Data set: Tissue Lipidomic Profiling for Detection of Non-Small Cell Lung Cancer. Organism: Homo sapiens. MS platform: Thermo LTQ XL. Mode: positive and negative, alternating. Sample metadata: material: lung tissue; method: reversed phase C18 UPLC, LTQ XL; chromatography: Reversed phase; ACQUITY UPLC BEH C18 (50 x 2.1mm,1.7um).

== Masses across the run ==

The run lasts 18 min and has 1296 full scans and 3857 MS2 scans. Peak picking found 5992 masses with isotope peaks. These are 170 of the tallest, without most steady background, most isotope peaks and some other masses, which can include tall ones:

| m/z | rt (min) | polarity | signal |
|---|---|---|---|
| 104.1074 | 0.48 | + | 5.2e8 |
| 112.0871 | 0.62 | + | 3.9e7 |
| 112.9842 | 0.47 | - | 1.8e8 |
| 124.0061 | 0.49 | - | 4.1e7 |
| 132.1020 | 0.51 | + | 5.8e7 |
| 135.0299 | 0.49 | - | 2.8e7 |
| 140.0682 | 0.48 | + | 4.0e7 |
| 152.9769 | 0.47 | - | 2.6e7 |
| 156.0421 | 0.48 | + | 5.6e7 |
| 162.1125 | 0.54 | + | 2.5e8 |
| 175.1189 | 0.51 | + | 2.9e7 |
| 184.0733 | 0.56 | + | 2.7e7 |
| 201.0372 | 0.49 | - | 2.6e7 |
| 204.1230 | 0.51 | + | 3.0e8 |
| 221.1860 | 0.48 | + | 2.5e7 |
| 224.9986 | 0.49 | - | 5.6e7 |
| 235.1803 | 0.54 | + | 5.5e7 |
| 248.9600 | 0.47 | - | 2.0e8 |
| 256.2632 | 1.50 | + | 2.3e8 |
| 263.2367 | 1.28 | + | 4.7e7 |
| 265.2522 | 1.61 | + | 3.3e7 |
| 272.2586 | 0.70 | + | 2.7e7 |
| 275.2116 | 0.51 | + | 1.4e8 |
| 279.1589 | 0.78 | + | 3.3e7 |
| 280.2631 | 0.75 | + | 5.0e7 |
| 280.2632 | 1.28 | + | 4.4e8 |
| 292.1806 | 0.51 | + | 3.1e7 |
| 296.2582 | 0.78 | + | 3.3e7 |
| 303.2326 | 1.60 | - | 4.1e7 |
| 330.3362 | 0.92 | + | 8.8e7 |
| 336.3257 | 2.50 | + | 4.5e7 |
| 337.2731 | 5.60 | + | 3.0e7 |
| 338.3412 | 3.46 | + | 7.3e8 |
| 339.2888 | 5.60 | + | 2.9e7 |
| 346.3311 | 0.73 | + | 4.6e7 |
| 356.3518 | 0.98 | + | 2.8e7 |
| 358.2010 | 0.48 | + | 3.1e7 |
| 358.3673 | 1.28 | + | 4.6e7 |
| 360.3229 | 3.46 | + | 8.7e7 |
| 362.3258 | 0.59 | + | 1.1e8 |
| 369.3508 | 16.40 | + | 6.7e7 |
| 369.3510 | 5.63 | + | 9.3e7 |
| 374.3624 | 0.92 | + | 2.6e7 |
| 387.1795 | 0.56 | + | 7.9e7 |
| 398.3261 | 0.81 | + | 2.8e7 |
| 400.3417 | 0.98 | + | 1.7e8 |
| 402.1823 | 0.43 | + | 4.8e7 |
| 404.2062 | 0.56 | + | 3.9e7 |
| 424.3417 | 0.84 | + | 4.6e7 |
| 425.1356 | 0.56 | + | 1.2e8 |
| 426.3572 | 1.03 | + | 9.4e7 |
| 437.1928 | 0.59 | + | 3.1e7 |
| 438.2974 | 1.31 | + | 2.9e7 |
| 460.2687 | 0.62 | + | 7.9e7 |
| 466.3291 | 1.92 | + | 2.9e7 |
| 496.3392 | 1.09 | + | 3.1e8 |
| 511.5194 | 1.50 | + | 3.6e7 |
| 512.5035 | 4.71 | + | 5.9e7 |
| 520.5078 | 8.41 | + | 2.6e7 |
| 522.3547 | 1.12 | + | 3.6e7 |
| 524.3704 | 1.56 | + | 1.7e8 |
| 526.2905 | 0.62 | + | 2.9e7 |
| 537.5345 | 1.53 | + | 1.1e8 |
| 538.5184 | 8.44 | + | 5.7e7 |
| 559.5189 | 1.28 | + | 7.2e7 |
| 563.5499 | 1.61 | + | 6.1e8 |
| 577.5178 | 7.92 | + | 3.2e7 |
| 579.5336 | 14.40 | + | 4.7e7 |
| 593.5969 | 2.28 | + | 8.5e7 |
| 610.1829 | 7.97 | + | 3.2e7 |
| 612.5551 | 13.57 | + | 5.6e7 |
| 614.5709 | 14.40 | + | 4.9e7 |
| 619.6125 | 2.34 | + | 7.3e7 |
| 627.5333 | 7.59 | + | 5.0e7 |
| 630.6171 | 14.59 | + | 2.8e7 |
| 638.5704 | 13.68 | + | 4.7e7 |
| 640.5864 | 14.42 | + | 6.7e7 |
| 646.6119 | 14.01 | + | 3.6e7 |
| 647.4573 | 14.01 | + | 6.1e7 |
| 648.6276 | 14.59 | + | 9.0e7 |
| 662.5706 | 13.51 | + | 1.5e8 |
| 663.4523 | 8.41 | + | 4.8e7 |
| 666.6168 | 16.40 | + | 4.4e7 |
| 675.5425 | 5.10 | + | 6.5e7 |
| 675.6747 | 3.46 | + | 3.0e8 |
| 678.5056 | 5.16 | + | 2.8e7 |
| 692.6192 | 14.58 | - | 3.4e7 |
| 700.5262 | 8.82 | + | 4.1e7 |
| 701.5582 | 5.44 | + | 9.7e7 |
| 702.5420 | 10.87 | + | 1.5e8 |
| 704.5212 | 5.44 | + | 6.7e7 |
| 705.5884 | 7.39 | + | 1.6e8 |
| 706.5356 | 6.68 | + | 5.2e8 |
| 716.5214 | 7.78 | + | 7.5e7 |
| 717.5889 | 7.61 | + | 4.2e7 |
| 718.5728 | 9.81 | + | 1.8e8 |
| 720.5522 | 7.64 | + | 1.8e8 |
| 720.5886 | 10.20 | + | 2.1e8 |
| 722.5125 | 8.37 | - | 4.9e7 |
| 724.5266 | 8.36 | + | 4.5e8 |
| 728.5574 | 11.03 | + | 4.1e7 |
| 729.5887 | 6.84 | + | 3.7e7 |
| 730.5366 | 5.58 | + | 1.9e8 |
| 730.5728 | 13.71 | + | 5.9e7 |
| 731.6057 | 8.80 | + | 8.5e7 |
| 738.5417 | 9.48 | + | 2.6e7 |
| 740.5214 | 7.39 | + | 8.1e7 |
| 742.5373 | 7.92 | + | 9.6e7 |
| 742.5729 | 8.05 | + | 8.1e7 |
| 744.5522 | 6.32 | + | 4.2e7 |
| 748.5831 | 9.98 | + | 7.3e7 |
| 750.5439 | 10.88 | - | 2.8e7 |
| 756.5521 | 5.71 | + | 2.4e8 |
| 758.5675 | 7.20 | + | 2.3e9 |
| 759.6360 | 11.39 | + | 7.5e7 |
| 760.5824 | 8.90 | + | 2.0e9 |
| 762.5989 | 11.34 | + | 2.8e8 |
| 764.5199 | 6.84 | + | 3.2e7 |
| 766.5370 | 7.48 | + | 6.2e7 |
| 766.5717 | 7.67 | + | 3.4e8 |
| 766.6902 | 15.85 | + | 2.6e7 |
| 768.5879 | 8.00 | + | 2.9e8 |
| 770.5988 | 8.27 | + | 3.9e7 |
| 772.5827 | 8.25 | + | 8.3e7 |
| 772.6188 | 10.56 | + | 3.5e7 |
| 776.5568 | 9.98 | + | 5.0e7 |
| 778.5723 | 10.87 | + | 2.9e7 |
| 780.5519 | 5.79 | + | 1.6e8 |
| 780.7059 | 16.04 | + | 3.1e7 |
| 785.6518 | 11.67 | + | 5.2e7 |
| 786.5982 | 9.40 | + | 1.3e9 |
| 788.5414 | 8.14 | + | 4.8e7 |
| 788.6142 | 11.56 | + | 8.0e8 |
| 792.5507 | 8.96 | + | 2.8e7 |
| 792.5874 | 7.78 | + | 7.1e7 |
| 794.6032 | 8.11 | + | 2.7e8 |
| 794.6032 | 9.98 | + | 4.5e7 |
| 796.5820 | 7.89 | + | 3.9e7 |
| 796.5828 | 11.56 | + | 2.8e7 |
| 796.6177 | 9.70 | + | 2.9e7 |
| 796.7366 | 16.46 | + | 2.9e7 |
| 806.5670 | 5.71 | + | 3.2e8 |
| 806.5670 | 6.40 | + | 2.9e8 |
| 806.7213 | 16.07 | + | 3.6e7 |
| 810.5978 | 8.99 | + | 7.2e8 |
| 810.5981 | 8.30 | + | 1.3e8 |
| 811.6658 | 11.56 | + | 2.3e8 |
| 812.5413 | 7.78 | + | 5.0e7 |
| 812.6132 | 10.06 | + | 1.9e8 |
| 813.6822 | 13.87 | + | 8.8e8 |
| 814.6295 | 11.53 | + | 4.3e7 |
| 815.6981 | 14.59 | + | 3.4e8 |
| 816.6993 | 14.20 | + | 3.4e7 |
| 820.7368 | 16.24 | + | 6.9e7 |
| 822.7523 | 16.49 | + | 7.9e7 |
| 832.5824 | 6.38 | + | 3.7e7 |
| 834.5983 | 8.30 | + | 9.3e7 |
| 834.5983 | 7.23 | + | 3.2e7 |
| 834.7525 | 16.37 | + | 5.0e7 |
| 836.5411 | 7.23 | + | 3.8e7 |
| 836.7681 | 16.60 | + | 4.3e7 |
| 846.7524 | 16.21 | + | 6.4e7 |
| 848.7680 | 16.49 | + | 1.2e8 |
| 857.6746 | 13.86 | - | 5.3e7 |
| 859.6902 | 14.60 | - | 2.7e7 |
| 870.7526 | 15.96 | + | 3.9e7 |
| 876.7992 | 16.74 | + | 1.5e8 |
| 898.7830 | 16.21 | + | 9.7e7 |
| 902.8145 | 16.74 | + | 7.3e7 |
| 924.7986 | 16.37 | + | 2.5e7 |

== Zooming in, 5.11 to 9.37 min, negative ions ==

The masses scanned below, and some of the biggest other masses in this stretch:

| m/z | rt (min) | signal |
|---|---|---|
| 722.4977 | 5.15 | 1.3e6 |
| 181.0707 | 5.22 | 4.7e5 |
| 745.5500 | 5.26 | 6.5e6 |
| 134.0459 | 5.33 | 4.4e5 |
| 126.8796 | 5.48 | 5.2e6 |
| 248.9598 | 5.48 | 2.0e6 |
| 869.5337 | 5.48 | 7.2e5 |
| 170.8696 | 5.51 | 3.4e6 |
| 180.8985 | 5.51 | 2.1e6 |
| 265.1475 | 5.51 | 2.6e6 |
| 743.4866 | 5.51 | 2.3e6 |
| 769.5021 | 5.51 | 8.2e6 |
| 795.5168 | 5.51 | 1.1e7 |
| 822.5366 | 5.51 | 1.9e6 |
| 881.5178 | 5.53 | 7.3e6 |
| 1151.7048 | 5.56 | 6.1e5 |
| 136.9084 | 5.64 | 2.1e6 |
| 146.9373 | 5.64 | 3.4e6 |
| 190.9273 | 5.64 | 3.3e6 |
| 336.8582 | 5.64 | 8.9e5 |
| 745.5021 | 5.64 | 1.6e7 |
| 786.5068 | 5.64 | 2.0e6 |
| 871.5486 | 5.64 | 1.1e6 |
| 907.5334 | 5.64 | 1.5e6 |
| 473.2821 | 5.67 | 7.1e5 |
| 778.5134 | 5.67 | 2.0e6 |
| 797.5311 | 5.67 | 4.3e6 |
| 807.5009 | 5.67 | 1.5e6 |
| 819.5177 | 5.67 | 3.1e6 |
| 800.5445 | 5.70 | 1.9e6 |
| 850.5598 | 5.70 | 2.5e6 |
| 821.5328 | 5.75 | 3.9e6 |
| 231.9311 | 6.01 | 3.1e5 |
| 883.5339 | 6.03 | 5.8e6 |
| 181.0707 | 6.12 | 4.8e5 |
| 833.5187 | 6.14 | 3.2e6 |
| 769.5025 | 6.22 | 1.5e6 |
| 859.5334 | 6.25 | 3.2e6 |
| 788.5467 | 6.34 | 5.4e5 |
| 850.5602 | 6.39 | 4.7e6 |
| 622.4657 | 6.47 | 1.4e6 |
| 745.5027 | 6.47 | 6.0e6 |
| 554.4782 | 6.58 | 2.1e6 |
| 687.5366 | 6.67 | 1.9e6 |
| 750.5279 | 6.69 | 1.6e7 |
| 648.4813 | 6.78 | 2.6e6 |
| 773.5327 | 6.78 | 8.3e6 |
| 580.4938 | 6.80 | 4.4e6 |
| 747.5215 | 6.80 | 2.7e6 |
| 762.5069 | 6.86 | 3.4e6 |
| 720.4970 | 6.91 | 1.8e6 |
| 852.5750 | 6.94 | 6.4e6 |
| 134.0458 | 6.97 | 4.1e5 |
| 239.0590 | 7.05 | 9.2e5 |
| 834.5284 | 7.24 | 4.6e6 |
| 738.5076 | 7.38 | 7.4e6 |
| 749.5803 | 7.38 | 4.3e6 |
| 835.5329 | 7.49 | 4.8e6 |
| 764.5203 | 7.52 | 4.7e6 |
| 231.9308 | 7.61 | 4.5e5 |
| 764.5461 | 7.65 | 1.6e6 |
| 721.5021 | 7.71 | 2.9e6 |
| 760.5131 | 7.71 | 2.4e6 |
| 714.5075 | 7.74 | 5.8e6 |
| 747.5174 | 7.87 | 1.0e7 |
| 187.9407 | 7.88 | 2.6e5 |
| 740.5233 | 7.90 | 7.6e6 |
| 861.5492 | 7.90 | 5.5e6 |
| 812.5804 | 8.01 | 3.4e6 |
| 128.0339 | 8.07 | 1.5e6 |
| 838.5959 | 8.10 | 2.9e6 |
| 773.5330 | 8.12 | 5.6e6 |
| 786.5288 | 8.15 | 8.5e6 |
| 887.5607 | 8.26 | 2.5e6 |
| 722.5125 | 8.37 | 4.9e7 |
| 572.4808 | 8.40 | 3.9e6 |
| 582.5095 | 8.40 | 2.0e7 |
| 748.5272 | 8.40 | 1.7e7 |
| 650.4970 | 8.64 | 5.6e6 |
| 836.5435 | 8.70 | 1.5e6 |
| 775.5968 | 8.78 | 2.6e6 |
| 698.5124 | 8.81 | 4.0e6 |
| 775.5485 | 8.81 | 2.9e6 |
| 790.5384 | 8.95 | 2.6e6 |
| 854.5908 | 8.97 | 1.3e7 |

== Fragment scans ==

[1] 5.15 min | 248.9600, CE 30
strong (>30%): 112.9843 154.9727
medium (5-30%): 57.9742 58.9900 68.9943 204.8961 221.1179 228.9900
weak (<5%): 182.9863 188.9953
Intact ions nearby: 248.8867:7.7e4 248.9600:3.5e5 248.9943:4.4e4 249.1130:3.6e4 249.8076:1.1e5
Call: Reads as inorganic or metal-containing ion. Confidence 0.80.

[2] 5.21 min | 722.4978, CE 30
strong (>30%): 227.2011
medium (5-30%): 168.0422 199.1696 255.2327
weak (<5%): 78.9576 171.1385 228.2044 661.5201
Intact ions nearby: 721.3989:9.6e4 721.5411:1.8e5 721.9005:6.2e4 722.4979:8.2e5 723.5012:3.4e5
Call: Likely the lipid PC 28:0 (C36H72NO8P, [M+HCOO]-). Confidence 0.78.
Peak formulas, by exact mass: 168.0422 C4H11NO4P-; 199.1696 C12H23O2-; 227.2011 C14H27O2-; 255.2327 C16H31O2-

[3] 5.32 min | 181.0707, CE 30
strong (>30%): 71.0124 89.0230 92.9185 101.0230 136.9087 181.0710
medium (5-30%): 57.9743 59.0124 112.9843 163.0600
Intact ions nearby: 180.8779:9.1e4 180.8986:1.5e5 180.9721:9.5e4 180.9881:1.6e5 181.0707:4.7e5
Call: Ion formula C6H13O6-; adduct and structure open. The spectrum may be mixed.

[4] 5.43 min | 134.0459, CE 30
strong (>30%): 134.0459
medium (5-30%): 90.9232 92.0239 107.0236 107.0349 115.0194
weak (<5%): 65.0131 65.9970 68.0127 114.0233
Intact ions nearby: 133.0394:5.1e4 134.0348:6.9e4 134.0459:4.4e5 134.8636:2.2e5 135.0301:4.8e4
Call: Precursor loses HCN to 107.0349. By mass alone: 107.0349 C3H7O4-.

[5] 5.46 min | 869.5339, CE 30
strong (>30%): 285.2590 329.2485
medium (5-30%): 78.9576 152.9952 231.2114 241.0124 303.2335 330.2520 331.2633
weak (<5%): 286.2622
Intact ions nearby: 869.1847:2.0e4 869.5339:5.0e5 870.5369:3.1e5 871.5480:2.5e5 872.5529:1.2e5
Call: Fragments are those of a phosphatidylglycerol (or its isomer BMP). Mass fits PG 22:5_22:5, C50H79O10P, as [M-H]-. Double-bond positions are not determined.
Peak formulas, by exact mass: 152.9952 C3H6O5P-; 231.2114 C17H27-; 241.0124 C6H10O8P-; 285.2590 C21H33-; 303.2335 C20H31O2-; 329.2485 C22H33O2-; 331.2633 C22H35O2-

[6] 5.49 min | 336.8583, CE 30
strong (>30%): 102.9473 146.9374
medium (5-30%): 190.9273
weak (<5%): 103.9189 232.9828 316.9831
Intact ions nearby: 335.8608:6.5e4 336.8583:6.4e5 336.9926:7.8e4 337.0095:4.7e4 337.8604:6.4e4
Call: Reads as inorganic or metal-containing ion. Confidence 0.80.

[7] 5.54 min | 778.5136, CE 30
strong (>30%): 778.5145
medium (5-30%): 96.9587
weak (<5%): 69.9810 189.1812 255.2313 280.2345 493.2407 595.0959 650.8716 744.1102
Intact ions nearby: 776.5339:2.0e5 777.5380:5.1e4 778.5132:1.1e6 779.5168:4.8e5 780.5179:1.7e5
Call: Ion formula probably C40H76NO11S-.

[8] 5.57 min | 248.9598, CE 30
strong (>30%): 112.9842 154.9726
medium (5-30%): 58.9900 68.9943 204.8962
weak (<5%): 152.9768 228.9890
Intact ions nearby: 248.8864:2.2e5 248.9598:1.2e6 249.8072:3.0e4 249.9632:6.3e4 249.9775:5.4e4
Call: Reads as inorganic or metal-containing ion. Confidence 0.80.

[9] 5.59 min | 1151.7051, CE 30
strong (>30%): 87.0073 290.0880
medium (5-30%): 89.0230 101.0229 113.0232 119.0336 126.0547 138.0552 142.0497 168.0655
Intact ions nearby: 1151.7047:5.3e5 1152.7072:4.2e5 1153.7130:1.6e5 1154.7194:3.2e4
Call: Likely formula C57H104N2O21 ([M-H]-, ion C57H103N2O21-). Confidence 0.93. Likely class: Sphingolipids.
Peak formulas, by exact mass: 138.0552 C7H8NO2-; 168.0655 C8H10NO3-; 290.0880 C11H16NO8-

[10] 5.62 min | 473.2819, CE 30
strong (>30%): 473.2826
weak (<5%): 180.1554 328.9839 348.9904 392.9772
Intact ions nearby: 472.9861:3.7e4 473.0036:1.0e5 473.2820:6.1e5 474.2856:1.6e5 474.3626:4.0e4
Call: Ion formula probably C28H42O4P-. The call may need more than this one scan.

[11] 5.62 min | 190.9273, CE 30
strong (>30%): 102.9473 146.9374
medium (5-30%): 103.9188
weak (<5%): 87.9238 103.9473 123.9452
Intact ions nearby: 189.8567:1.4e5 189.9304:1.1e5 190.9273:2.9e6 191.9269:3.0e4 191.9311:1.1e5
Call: Reads as inorganic or metal-containing ion. Confidence 0.80.

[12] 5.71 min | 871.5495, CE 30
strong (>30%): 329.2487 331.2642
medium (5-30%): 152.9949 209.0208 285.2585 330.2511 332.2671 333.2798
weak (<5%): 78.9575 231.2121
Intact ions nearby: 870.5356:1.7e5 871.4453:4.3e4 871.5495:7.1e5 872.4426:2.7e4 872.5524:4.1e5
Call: Level 3: PG 22:4_22:5 | C50H81O10P | [M-H]-. Chain lengths come from the fragments; sn-positions and double-bond positions are open.
Peak formulas, by exact mass: 152.9949 C3H6O5P-; 231.2121 C17H27-; 285.2585 C21H33-; 329.2487 C22H33O2-; 331.2642 C22H35O2-; 333.2798 C22H37O2-

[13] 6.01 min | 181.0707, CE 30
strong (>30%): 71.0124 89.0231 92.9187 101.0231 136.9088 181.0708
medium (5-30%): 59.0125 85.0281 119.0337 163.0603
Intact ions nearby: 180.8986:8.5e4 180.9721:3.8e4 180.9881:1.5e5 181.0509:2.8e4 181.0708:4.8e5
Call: Ion formula C6H13O6-; adduct and structure open.

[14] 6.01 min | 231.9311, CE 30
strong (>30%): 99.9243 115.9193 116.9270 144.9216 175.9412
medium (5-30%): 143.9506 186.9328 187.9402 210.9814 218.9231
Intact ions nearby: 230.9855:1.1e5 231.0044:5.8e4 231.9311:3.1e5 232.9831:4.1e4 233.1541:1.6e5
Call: Reads as inorganic or metal-containing ion. Confidence 0.80.

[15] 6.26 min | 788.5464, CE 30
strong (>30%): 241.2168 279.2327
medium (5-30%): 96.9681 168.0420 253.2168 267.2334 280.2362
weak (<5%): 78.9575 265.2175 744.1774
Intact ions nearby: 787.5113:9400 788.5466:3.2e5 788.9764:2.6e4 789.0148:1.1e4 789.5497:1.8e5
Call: Ion formula probably C42H79NO10P-. Confidence 0.67.
Peak formulas, by exact mass: 168.0420 C4H11NO4P-; 241.2168 C15H29O2-; 253.2168 C16H29O2-; 267.2334 C17H31O2-; 279.2327 C18H31O2-

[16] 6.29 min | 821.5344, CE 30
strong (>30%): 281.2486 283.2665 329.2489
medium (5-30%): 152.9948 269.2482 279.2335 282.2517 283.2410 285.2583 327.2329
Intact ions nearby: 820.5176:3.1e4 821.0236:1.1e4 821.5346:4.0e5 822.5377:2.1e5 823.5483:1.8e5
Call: The fragments point to phosphatidylglycerol (or its isomer BMP): PG 18:1_22:5, C46H79O10P, [M-H]-. Double-bond positions are not determined.
Peak formulas, by exact mass: 152.9948 C3H6O5P-; 269.2482 C17H33O2-; 279.2335 C18H31O2-; 281.2486 C18H33O2-; 285.2583 C21H33-; 327.2329 C22H31O2-; 329.2489 C22H33O2-

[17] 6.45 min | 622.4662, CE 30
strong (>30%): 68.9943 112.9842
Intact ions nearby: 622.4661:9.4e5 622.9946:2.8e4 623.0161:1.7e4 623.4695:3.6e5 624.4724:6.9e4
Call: Ion formula probably C34H65NNaO7-. Another ion of the same compound would help confirm this.

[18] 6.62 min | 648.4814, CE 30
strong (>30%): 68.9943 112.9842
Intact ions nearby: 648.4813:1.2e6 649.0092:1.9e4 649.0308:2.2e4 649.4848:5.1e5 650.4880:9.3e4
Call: Ion formula C36H67NNaO7-; adduct and structure open. Another ion of the same compound would help confirm this.

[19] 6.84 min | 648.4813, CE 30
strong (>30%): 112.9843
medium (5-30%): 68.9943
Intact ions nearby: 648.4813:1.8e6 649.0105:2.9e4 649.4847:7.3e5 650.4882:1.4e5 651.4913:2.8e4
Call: Ion formula C36H67NNaO7-; adduct and structure open. Another ion of the same compound would help confirm this.

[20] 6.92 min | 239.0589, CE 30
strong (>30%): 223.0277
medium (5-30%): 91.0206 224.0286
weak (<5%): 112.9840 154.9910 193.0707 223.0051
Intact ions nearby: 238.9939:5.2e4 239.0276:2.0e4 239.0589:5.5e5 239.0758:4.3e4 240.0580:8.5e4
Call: Formula candidates: C11H12ClN2O2- 0.29; C8H15O6S- 0.15.

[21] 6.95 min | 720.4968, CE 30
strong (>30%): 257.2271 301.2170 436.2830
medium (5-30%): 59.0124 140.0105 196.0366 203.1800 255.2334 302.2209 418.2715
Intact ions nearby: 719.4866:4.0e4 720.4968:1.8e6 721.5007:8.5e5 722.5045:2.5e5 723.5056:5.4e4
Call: A weak lead: PE O-36:6, C41H72NO7P, [M-H]-. Confidence 0.51.
Peak formulas, by exact mass: 140.0105 C6H4O4-•; 203.1800 C15H23-; 255.2334 C16H31O2-; 257.2271 C19H29-; 301.2170 C20H29O2-; 418.2715 C21H41NO5P-; 436.2830 C21H43NO6P-

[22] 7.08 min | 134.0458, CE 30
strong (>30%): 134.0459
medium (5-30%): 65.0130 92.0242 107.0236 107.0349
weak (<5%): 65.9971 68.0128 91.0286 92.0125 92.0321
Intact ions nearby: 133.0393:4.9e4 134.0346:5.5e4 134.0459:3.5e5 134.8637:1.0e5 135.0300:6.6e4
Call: Precursor loses HCN to 107.0349. By mass alone: 107.0349 C3H7O4-.

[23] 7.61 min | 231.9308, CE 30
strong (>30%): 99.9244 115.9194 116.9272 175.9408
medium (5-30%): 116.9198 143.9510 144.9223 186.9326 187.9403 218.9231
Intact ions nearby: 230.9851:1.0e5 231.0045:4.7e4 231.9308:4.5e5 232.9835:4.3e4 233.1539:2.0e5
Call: Reads as inorganic or metal-containing ion. Confidence 0.80.

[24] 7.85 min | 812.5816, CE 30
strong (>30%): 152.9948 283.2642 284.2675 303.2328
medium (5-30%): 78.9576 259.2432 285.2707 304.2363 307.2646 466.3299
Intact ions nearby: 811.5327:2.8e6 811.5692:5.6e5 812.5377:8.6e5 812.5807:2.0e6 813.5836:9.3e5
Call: A weak lead: PC O-36:4, C44H82NO7P, [M+HCOO]-. Confidence 0.60.
Peak formulas, by exact mass: 152.9948 C3H6O5P-; 259.2432 C19H31-; 283.2642 C18H35O2-; 303.2328 C20H31O2-; 307.2646 C20H35O2-; 466.3299 C23H49NO6P-

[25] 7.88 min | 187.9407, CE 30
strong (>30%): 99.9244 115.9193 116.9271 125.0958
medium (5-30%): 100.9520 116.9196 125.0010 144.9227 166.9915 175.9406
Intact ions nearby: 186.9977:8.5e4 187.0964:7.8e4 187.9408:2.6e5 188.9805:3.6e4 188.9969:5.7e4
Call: Reads as inorganic or metal-containing ion. Confidence 0.80.

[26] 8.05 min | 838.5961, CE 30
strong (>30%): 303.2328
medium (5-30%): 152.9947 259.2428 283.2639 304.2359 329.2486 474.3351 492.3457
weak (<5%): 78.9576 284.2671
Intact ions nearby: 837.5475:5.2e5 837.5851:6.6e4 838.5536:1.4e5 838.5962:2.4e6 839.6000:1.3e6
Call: Ion formula probably C47H85NO9P-. Confidence 0.66.
Peak formulas, by exact mass: 152.9947 C3H6O5P-; 259.2428 C19H31-; 283.2639 C18H35O2-; 303.2328 C20H31O2-; 329.2486 C22H33O2-; 474.3351 C25H49NO5P-; 492.3457 C25H51NO6P-

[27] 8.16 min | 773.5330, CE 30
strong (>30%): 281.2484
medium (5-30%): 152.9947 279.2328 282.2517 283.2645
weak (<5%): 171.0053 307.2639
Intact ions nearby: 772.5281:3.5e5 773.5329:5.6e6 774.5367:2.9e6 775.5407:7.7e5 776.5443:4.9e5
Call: PG 18:1_18:1, C42H79O10P, [M-H]-; phosphatidylglycerol (or its isomer BMP) by its class-specific fragments.
Peak formulas, by exact mass: 152.9947 C3H6O5P-; 279.2328 C18H31O2-; 281.2484 C18H33O2-; 283.2645 C18H35O2-

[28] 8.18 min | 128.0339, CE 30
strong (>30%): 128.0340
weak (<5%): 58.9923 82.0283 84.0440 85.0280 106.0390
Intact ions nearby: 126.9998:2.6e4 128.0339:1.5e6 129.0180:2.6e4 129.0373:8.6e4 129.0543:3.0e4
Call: Precursor loses HNCO to 85.0280, CO2 to 84.0440, CH2O2 to 82.0283.

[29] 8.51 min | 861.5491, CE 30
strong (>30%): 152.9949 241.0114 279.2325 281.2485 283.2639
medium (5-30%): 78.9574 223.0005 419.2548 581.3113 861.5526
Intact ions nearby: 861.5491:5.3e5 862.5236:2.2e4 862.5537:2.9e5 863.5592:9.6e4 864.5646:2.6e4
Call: Lipid: PI 36:2 (C45H83O13P, [M-H]-). Only the total of carbons and double bonds is known.
Peak formulas, by exact mass: 152.9949 C3H6O5P-; 223.0005 C6H8O7P-; 241.0114 C6H10O8P-; 279.2325 C18H31O2-; 281.2485 C18H33O2-; 283.2639 C18H35O2-; 419.2548 C21H40O6P-; 581.3113 C27H50O11P-; 861.5526 C45H82O13P- precursor

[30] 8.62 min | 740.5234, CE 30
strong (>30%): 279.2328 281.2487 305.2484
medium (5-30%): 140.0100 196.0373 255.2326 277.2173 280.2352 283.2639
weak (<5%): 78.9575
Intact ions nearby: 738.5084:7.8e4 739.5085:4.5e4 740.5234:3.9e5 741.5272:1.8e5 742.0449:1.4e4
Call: PE 36:3, C41H76NO8P, [M-H]-; phosphatidylethanolamine by its class-specific fragments. Only the total of carbons and double bonds is known.
Peak formulas, by exact mass: 196.0373 C5H11NO5P-; 255.2326 C16H31O2-; 277.2173 C18H29O2-; 279.2328 C18H31O2-; 281.2487 C18H33O2-; 283.2639 C18H35O2-; 305.2484 C20H33O2-

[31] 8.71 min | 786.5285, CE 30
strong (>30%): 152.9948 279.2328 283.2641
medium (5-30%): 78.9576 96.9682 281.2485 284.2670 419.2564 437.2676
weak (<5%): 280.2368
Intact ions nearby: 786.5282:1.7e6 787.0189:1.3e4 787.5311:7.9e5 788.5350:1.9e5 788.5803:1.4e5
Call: Ion formula C42H77NO10P-; adduct and structure open. Confidence 1.00.
Peak formulas, by exact mass: 152.9948 C3H6O5P-; 279.2328 C18H31O2-; 281.2485 C18H33O2-; 283.2641 C18H35O2-; 419.2564 C21H40O6P-; 437.2676 C21H42O7P-

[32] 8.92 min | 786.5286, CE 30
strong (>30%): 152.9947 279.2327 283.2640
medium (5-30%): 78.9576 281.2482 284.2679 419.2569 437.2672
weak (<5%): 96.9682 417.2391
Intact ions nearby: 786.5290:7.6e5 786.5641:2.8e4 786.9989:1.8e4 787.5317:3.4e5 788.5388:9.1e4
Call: Ion formula C42H77NO10P-; adduct and structure open. Confidence 1.00.
Peak formulas, by exact mass: 152.9947 C3H6O5P-; 279.2327 C18H31O2-; 281.2482 C18H33O2-; 283.2640 C18H35O2-; 437.2672 C21H42O7P-

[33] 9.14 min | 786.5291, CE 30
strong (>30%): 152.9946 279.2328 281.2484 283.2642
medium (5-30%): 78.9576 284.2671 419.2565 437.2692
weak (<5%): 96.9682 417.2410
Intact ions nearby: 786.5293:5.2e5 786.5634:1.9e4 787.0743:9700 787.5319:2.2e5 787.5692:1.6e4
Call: Ion formula C42H77NO10P-; adduct and structure open. Confidence 1.00. Likely class: Glycerophospholipids.
Peak formulas, by exact mass: 279.2328 C18H31O2-; 281.2484 C18H33O2-; 283.2642 C18H35O2-; 417.2410 C21H38O6P-; 419.2565 C21H40O6P-

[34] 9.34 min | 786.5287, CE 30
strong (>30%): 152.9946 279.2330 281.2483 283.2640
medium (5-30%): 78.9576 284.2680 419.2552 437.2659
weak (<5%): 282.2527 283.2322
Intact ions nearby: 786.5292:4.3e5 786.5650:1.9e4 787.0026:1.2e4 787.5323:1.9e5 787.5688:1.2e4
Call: Ion formula C42H77NO10P-; adduct and structure open. Confidence 1.00. Likely class: Glycerophospholipids.
Peak formulas, by exact mass: 279.2330 C18H31O2-; 281.2483 C18H33O2-; 283.2640 C18H35O2-; 419.2552 C21H40O6P-; 437.2659 C21H42O7P-

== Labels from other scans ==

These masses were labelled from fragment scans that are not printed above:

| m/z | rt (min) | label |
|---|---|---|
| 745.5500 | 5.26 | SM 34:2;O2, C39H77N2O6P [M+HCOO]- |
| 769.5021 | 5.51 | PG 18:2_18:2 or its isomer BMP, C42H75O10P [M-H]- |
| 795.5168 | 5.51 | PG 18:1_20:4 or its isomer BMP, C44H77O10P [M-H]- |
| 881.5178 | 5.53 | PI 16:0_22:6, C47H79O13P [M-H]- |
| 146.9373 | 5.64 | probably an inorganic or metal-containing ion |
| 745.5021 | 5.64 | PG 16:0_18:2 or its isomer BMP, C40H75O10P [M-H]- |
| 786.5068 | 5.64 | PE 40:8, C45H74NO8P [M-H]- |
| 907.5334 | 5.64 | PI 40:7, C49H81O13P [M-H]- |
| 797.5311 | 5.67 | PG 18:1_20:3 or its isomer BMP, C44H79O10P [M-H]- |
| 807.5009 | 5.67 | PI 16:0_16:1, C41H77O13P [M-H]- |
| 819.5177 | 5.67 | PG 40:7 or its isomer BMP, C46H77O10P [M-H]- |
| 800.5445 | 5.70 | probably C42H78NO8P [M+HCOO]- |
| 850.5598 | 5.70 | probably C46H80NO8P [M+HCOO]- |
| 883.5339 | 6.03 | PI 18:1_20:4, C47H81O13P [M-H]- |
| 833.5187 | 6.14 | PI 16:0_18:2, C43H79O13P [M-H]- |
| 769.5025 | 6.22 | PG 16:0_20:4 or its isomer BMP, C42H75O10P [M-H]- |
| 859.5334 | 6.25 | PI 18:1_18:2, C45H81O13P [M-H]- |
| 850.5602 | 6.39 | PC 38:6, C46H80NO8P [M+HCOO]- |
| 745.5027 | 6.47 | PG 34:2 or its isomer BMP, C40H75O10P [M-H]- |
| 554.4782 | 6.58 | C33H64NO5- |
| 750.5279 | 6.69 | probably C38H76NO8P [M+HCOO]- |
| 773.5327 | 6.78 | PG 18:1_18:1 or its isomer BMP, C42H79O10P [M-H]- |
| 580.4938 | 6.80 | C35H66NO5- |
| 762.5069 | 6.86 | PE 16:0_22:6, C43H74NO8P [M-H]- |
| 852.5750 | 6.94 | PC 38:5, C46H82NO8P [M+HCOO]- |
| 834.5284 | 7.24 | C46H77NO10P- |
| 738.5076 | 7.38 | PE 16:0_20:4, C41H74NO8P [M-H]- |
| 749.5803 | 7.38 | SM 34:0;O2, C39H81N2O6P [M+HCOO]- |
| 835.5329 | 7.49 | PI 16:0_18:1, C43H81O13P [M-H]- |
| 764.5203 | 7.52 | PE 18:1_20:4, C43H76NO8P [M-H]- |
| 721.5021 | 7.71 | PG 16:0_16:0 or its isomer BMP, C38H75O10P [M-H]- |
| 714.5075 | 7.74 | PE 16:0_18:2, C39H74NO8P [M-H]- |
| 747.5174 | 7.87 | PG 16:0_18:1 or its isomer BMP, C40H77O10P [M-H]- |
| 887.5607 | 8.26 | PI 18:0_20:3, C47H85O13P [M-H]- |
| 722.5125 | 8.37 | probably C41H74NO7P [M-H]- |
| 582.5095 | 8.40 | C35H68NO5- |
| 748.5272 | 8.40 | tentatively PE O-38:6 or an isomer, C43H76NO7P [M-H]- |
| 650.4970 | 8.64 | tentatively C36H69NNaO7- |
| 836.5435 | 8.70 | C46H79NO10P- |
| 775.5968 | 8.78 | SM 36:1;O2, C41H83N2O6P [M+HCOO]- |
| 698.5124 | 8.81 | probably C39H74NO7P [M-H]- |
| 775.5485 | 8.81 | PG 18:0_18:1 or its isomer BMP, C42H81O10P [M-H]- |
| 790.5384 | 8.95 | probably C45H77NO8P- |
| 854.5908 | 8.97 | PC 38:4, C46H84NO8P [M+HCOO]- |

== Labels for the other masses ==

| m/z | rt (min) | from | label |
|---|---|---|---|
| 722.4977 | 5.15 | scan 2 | likely PC 28:0, C36H72NO8P [M+HCOO]- |
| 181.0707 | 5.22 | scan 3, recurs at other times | probably C6H13O6- (the spectrum may be mixed) (perhaps background, or a peak's tail) |
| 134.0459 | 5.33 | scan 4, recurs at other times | not assigned (perhaps background, or a peak's tail) |
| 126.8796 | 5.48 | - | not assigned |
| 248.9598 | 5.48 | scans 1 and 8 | probably an inorganic or metal-containing ion |
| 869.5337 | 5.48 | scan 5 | PG 22:5_22:5 or its isomer BMP, C50H79O10P [M-H]- |
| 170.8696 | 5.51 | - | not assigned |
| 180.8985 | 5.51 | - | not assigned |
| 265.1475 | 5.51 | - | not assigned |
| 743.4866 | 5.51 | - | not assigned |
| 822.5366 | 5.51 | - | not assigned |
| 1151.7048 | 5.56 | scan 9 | probably C57H104N2O21 [M-H]- |
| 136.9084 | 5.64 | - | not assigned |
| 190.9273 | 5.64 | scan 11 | probably an inorganic or metal-containing ion |
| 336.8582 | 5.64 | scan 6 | probably an inorganic or metal-containing ion |
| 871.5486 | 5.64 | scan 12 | PG 22:4_22:5 or its isomer BMP, C50H81O10P [M-H]- |
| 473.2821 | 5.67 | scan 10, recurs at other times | tentatively C28H42O4P- (perhaps background, or a peak's tail) |
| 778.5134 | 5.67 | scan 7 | tentatively C40H76NO11S- |
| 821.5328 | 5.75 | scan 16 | PG 18:1_22:5 or its isomer BMP, C46H79O10P [M-H]- |
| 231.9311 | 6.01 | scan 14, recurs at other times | probably an inorganic or metal-containing ion (perhaps background, or a peak's tail) |
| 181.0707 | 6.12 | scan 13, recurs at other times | probably C6H13O6- (perhaps background, or a peak's tail) |
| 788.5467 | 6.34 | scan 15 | tentatively C42H79NO10P- |
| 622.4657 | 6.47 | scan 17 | tentatively C34H65NNaO7- |
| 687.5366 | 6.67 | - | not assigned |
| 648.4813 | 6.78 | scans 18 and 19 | probably C36H67NNaO7- |
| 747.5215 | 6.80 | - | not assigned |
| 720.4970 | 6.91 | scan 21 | tentatively PE O-36:6, C41H72NO7P [M-H]- |
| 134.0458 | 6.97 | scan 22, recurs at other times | not assigned (perhaps background, or a peak's tail) |
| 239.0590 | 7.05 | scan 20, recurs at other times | not assigned (perhaps background, or a peak's tail) |
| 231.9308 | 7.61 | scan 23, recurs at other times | probably an inorganic or metal-containing ion (perhaps background, or a peak's tail) |
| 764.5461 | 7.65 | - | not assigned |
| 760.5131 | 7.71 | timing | probably [M+HCOO]- of the molecule that gives 714.5075 (PE 16:0_18:2) |
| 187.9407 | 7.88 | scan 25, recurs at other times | probably an inorganic or metal-containing ion (perhaps background, or a peak's tail) |
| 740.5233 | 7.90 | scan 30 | PE 36:3, C41H76NO8P [M-H]- |
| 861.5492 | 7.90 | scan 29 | PI 36:2, C45H83O13P [M-H]- |
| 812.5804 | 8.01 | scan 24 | tentatively PC O-36:4, C44H82NO7P [M+HCOO]- |
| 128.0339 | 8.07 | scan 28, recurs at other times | not assigned (perhaps background, or a peak's tail) |
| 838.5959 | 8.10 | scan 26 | tentatively C47H85NO9P- |
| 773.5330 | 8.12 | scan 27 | PG 18:1_18:1 or its isomer BMP, C42H79O10P [M-H]- |
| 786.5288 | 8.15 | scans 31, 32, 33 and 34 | C42H77NO10P- |
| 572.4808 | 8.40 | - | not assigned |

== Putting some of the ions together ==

- At 7.74 min, 2 masses probably come from one molecule, PE 16:0_18:2 (C39H74NO8P): 714.5075 [M-H]- and 760.5131 [M+HCOO]-.